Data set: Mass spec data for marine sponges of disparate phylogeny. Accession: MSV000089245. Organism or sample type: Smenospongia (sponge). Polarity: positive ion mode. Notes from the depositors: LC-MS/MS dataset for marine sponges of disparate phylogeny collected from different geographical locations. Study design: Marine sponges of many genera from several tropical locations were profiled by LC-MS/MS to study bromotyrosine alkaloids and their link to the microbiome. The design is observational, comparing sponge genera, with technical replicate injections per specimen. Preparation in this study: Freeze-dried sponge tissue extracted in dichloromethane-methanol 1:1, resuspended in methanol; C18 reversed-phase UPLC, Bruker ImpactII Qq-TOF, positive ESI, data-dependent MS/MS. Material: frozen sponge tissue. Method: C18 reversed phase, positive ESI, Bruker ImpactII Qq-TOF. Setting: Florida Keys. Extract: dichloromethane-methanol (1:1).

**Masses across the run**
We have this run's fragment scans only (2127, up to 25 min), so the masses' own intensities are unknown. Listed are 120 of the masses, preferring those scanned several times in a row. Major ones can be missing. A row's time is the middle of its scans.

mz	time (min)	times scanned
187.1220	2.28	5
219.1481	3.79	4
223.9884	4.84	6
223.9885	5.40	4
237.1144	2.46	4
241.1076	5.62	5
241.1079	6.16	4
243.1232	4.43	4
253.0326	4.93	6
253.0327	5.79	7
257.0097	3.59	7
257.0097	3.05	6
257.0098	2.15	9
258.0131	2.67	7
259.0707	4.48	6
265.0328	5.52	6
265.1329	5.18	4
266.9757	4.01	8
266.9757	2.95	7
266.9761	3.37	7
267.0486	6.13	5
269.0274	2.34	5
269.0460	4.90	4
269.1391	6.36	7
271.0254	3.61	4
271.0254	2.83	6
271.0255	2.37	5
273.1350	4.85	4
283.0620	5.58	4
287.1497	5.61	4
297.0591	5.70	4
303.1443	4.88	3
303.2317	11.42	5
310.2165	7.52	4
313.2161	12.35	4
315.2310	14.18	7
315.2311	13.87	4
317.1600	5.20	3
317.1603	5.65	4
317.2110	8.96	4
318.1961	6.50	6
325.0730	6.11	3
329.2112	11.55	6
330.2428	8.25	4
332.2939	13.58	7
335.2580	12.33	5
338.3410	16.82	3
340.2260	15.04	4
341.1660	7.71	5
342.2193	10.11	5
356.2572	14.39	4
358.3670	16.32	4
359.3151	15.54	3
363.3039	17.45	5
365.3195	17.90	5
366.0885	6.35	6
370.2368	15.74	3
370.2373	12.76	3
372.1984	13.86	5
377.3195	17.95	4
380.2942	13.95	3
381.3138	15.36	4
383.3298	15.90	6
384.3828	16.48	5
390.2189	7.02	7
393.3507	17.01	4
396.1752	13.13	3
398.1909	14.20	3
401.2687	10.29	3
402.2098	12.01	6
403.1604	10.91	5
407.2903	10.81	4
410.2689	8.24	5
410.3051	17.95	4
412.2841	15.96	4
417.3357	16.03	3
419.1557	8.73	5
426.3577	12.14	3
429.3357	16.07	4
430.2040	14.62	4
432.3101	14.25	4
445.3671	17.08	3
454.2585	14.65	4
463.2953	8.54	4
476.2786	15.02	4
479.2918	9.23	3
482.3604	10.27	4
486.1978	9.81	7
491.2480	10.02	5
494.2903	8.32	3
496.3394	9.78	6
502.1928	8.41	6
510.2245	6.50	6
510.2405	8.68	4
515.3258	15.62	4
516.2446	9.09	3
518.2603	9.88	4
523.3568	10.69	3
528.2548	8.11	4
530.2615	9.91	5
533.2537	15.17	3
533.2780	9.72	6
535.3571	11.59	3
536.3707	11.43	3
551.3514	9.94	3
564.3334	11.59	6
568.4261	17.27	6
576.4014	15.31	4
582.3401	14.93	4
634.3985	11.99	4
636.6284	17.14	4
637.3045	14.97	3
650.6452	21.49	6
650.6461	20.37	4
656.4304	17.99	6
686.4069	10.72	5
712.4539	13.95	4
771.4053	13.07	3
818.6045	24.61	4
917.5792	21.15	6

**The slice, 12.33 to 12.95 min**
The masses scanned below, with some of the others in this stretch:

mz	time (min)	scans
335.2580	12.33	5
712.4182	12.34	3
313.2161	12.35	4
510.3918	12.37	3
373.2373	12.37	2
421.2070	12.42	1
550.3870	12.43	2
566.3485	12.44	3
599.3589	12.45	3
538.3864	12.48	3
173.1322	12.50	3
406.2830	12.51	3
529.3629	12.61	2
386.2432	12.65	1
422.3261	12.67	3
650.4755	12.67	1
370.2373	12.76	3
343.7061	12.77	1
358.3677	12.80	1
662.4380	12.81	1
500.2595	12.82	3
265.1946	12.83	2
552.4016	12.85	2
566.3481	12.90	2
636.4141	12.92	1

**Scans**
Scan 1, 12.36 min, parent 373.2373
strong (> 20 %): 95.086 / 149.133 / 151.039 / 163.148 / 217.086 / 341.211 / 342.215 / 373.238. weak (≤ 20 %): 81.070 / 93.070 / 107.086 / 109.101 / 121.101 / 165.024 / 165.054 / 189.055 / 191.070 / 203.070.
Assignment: C23H33O4+; most likely C23H32O4 as [M+H]+. No structure assigned.
Annotated peaks:
373.238 C23H33O4+ (precursor)
341.211 C22H29O3+ (CH4O lost)
217.086 C13H13O3+ (C10H20O lost)
203.070 C12H11O3+ (C11H22O lost)
191.070 C11H11O3+ (C12H22O lost)
189.055 C11H9O3+ (C12H24O lost)
165.054 C9H9O3+
163.148 C12H19+
151.039 C8H7O3+
149.133 C11H17+
121.101 C9H13+
109.101 C8H13+
107.086 C8H11+
95.086 C7H11+
93.070 C7H9+
81.070 C6H9+

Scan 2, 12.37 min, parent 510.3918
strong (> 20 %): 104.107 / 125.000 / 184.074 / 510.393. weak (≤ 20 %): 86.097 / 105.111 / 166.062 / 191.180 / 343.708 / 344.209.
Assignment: [M+H]+ of LPC O-18:0, C26H56NO6P; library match, given at the level the spectrum supports. Branching and the place of the chain on the backbone are not determined.
Annotated peaks:
510.393 C26H57NO6P+ (precursor)
184.074 C5H15NO4P+
166.062 C5H13NO3P+
125.000 C2H6O4P+
104.107 C5H14NO+
86.097 C5H12N+

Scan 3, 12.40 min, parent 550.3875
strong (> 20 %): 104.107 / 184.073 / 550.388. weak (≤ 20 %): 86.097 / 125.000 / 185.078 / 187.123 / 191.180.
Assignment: Lipid: LPC 20:1 (C28H56NO7P, [M+H]+). The chain is known only by its carbons and double bonds.
Annotated peaks:
550.388 C28H57NO7P+ (precursor)
184.073 C5H15NO4P+
125.000 C2H6O4P+
104.107 C5H14NO+
86.097 C5H12N+

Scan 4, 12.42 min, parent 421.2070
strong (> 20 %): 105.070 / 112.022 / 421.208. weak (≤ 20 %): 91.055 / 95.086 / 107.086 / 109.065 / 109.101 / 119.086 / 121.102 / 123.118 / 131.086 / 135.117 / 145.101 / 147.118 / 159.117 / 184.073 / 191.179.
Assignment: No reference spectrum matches. Formula: undetermined. Fragments with one fitting formula: 159.117 C12H15+, 147.118 C11H15+, 145.101 C11H13+, 135.117 C10H15+, 131.086 C10H11+, 123.118 C9H15+, 121.102 C9H13+, 119.086 C9H11+, 109.101 C8H13+, 109.065 C7H9O+, 107.086 C8H11+, 105.070 C8H9+, 95.086 C7H11+, 91.055 C7H7+. Possible markers: 91.055 (benzyl or tropylium).

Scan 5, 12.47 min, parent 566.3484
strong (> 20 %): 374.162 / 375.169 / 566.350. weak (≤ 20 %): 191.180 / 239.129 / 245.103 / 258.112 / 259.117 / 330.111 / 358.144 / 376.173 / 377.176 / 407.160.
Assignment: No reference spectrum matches. Candidate ion formulas, none certain: C34H48NO6+ 0.34; C31H52NO6S+ 0.25.

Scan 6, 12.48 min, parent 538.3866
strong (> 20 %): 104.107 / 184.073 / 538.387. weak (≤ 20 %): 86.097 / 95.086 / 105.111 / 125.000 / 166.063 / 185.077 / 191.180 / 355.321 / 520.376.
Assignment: LPC 19:0, C27H56NO7P, [M+H]+; lysophosphatidylcholine by its class-specific fragments. The spectrum gives chain length, not branching or attachment site.
Annotated peaks:
538.387 C27H57NO7P+ (precursor)
184.073 C5H15NO4P+
125.000 C2H6O4P+
104.107 C5H14NO+
86.097 C5H12N+

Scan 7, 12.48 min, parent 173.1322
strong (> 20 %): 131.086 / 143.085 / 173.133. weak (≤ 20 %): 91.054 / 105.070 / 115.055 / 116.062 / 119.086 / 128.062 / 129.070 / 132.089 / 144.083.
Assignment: The ion is C13H17+.
Annotated peaks:
173.133 C13H17+ (precursor)
143.085 C11H11+ (C2H6 lost)
131.086 C10H11+ (C3H6 lost)
129.070 C10H9+ (C3H8 lost)
119.086 C9H11+ (C4H6 lost)
116.062 C9H8+•
115.055 C9H7+ (C4H10 lost)
105.070 C8H9+ (C5H8 lost)
91.054 C7H7+ (C6H10 lost)

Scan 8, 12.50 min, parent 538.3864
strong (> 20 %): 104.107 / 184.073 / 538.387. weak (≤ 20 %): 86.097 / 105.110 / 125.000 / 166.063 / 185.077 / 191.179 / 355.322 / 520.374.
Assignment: Lipid: LPC 19:0 (C27H56NO7P, [M+H]+). The spectrum gives chain length, not branching or attachment site.
Annotated peaks:
538.387 C27H57NO7P+ (precursor)
184.073 C5H15NO4P+
125.000 C2H6O4P+
104.107 C5H14NO+
86.097 C5H12N+

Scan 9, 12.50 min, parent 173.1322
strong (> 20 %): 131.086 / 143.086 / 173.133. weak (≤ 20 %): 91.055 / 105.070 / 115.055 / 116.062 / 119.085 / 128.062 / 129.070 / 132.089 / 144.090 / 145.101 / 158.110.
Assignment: The ion is C13H17+.
Annotated peaks:
173.133 C13H17+ (precursor)
158.110 C12H14+•
145.101 C11H13+ (C2H4 lost)
143.086 C11H11+ (C2H6 lost)
131.086 C10H11+ (C3H6 lost)
129.070 C10H9+ (C3H8 lost)
119.085 C9H11+ (C4H6 lost)
116.062 C9H8+•
115.055 C9H7+ (C4H10 lost)
105.070 C8H9+ (C5H8 lost)
91.055 C7H7+ (C6H10 lost)

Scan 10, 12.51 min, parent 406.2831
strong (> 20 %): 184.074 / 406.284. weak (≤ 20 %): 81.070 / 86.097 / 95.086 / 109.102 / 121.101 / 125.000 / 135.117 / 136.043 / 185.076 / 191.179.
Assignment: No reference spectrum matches. Formula: undetermined. Fragments with one fitting formula: 135.117 C10H15+, 121.101 C9H13+, 109.102 C8H13+, 95.086 C7H11+, 86.097 C5H12N+, 81.070 C6H9+.

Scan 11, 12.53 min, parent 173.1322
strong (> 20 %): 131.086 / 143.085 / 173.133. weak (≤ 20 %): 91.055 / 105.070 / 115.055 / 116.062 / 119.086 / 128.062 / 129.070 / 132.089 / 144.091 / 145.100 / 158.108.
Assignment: The ion is C13H17+.
Annotated peaks:
173.133 C13H17+ (precursor)
158.108 C12H14+•
145.100 C11H13+ (C2H4 lost)
143.085 C11H11+ (C2H6 lost)
131.086 C10H11+ (C3H6 lost)
129.070 C10H9+ (C3H8 lost)
119.086 C9H11+ (C4H6 lost)
116.062 C9H8+•
115.055 C9H7+ (C4H10 lost)
105.070 C8H9+ (C5H8 lost)
91.055 C7H7+ (C6H10 lost)

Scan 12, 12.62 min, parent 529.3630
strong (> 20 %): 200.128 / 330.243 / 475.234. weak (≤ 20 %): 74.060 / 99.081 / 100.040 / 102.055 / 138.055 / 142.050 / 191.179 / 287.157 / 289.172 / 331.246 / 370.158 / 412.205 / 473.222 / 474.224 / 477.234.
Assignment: The ion is C27H55NaO6P+. This ion alone may not settle the call.

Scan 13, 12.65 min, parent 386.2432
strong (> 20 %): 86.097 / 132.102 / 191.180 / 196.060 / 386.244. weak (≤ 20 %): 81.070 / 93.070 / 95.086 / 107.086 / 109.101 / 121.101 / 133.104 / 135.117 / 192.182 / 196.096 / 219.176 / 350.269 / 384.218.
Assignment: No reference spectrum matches. Formula: undetermined. Fragments with one fitting formula: 135.117 C10H15+, 121.101 C9H13+, 109.101 C8H13+, 107.086 C8H11+, 95.086 C7H11+, 93.070 C7H9+, 86.097 C5H12N+, 81.070 C6H9+. Possible markers: 86.097 (leucine or isoleucine immonium).

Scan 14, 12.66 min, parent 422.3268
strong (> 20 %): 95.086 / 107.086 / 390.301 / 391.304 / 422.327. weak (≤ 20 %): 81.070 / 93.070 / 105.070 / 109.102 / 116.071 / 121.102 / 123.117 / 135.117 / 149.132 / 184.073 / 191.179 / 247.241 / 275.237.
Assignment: The ion is C25H44NO4+.
Annotated peaks:
422.327 C25H44NO4+ (precursor)
390.301 C24H40NO3+ (CH4O lost)
275.237 C19H31O+ (C6H13NO3 lost)
247.241 C18H31+ (C7H13NO4 lost)
149.132 C11H17+
135.117 C10H15+
123.117 C9H15+
121.102 C9H13+
116.071 C5H10NO2+
109.102 C8H13+
107.086 C8H11+
105.070 C8H9+
95.086 C7H11+
93.070 C7H9+
81.070 C6H9+

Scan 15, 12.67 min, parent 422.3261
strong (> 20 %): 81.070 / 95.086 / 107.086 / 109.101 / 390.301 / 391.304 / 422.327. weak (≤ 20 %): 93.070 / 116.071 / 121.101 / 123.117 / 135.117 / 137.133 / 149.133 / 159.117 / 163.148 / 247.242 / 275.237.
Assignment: The ion is C25H44NO4+.
Annotated peaks:
422.327 C25H44NO4+ (precursor)
390.301 C24H40NO3+ (CH4O lost)
275.237 C19H31O+ (C6H13NO3 lost)
247.242 C18H31+ (C7H13NO4 lost)
163.148 C12H19+
159.117 C12H15+
149.133 C11H17+
137.133 C10H17+
135.117 C10H15+
123.117 C9H15+
121.101 C9H13+
116.071 C5H10NO2+
109.101 C8H13+
107.086 C8H11+
95.086 C7H11+
93.070 C7H9+
81.070 C6H9+

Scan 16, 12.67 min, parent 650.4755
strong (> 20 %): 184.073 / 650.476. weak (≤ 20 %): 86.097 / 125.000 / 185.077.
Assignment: Fragments are those of a phosphatidylcholine. Mass fits PC 26:0, C34H68NO8P, as [M+H]+. Sum composition; the individual chains are not resolved.
Annotated peaks:
650.476 C34H69NO8P+ (precursor)
184.073 C5H15NO4P+

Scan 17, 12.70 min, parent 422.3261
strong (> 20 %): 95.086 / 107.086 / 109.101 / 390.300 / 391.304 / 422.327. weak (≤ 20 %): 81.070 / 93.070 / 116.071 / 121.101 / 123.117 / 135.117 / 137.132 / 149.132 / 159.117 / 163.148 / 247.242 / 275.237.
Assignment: The ion is C25H44NO4+.
Annotated peaks:
422.327 C25H44NO4+ (precursor)
390.300 C24H40NO3+ (CH4O lost)
275.237 C19H31O+ (C6H13NO3 lost)
247.242 C18H31+ (C7H13NO4 lost)
163.148 C12H19+
159.117 C12H15+
149.132 C11H17+
137.132 C10H17+
135.117 C10H15+
123.117 C9H15+
121.101 C9H13+
116.071 C5H10NO2+
109.101 C8H13+
107.086 C8H11+
95.086 C7H11+
93.070 C7H9+
81.070 C6H9+

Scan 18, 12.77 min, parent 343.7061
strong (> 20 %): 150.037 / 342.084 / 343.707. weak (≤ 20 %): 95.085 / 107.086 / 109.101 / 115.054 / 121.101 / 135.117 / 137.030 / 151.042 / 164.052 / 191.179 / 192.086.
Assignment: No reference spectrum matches. Formula: undetermined. Fragments with one fitting formula: 135.117 C10H15+, 121.101 C9H13+, 115.054 C9H7+, 109.101 C8H13+, 107.086 C8H11+, 95.085 C7H11+.

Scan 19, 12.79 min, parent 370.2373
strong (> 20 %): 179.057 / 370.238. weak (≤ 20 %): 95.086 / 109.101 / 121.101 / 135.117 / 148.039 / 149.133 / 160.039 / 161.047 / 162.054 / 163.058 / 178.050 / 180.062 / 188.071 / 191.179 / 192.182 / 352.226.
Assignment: C23H32NO3+; most likely C23H31NO3 as [M+H]+. No structure assigned.
Annotated peaks:
370.238 C23H32NO3+ (precursor)
179.057 C9H9NO3+•
178.050 C9H8NO3+ (C14H24 lost)
162.054 C9H8NO2+
161.047 C9H7NO2+•
160.039 C9H6NO2+
135.117 C10H15+
121.101 C9H13+
109.101 C8H13+
95.086 C7H11+

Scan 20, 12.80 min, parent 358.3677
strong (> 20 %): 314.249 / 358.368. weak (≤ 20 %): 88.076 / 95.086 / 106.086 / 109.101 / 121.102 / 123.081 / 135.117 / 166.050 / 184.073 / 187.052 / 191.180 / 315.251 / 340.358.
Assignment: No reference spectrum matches. Formula: undetermined. Precursor loses H2O to 340.358. Fragments with one fitting formula: 135.117 C10H15+, 121.102 C9H13+, 109.101 C8H13+, 106.086 C4H12NO2+, 95.086 C7H11+, 88.076 C4H10NO+.

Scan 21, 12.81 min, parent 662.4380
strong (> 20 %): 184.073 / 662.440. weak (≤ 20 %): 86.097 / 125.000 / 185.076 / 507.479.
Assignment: Likely the lipid PS O-28:2 (C34H64NO9P, [M+H]+).
Annotated peaks:
662.440 C34H65NO9P+ (precursor)
184.073 C5H15NO4P+
125.000 C2H6O4P+

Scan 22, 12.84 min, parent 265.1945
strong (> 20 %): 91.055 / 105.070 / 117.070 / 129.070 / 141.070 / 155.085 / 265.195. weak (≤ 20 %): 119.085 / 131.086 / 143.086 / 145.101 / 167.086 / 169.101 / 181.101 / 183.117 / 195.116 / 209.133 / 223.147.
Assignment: The ion is C20H25+.
Annotated peaks:
265.195 C20H25+ (precursor)
223.147 C17H19+ (C3H6 lost)
209.133 C16H17+ (C4H8 lost)
195.116 C15H15+ (C5H10 lost)
183.117 C14H15+ (C6H10 lost)
181.101 C14H13+ (C6H12 lost)
169.101 C13H13+ (C7H12 lost)
167.086 C13H11+ (C7H14 lost)
155.085 C12H11+ (C8H14 lost)
145.101 C11H13+ (C9H12 lost)
143.086 C11H11+ (C9H14 lost)
141.070 C11H9+ (C9H16 lost)
131.086 C10H11+ (C10H14 lost)
129.070 C10H9+ (C10H16 lost)
119.085 C9H11+ (C11H14 lost)
117.070 C9H9+ (C11H16 lost)
105.070 C8H9+ (C12H16 lost)
91.055 C7H7+ (C13H18 lost)

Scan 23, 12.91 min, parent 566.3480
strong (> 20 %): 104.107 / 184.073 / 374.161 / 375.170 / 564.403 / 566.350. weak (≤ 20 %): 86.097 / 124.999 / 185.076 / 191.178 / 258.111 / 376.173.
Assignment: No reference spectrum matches. Formula: undetermined. Fragments with one fitting formula: 104.107 C5H14NO+, 86.097 C5H12N+. Possible markers: 104.107 (choline).

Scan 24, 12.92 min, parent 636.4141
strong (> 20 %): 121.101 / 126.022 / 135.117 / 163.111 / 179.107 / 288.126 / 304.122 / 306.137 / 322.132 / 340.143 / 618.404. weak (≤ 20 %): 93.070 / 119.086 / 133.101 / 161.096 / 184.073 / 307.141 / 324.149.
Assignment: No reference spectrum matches. Formula: undetermined. Precursor loses H2O to 618.404. Fragments with one fitting formula: 135.117 C10H15+, 133.101 C10H13+, 121.101 C9H13+, 119.086 C9H11+, 93.070 C7H9+.

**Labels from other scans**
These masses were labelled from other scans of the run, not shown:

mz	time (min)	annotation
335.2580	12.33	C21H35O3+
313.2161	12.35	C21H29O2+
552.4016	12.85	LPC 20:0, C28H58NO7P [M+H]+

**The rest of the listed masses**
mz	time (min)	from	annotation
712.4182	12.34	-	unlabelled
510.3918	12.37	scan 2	putatively LPC O-18:0, C26H56NO6P [M+H]+
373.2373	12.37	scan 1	probably C23H32O4 [M+H]+
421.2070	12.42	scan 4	unlabelled
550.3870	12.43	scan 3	LPC 20:1, C28H56NO7P [M+H]+
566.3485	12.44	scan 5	unlabelled
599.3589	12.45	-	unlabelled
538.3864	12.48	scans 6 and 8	LPC 19:0, C27H56NO7P [M+H]+
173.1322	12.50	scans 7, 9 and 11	C13H17+
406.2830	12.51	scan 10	unlabelled
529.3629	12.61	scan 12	probably C27H55NaO6P+
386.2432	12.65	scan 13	unlabelled
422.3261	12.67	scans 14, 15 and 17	C25H44NO4+
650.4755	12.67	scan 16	PC 26:0, C34H68NO8P [M+H]+
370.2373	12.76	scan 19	probably C23H31NO3 [M+H]+
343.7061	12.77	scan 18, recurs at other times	unlabelled (perhaps background, or a peak's tail)
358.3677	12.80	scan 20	unlabelled
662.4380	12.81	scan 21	likely PS O-28:2, C34H64NO9P [M+H]+
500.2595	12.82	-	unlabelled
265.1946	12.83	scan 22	C20H25+
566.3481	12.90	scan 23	unlabelled
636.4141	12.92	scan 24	unlabelled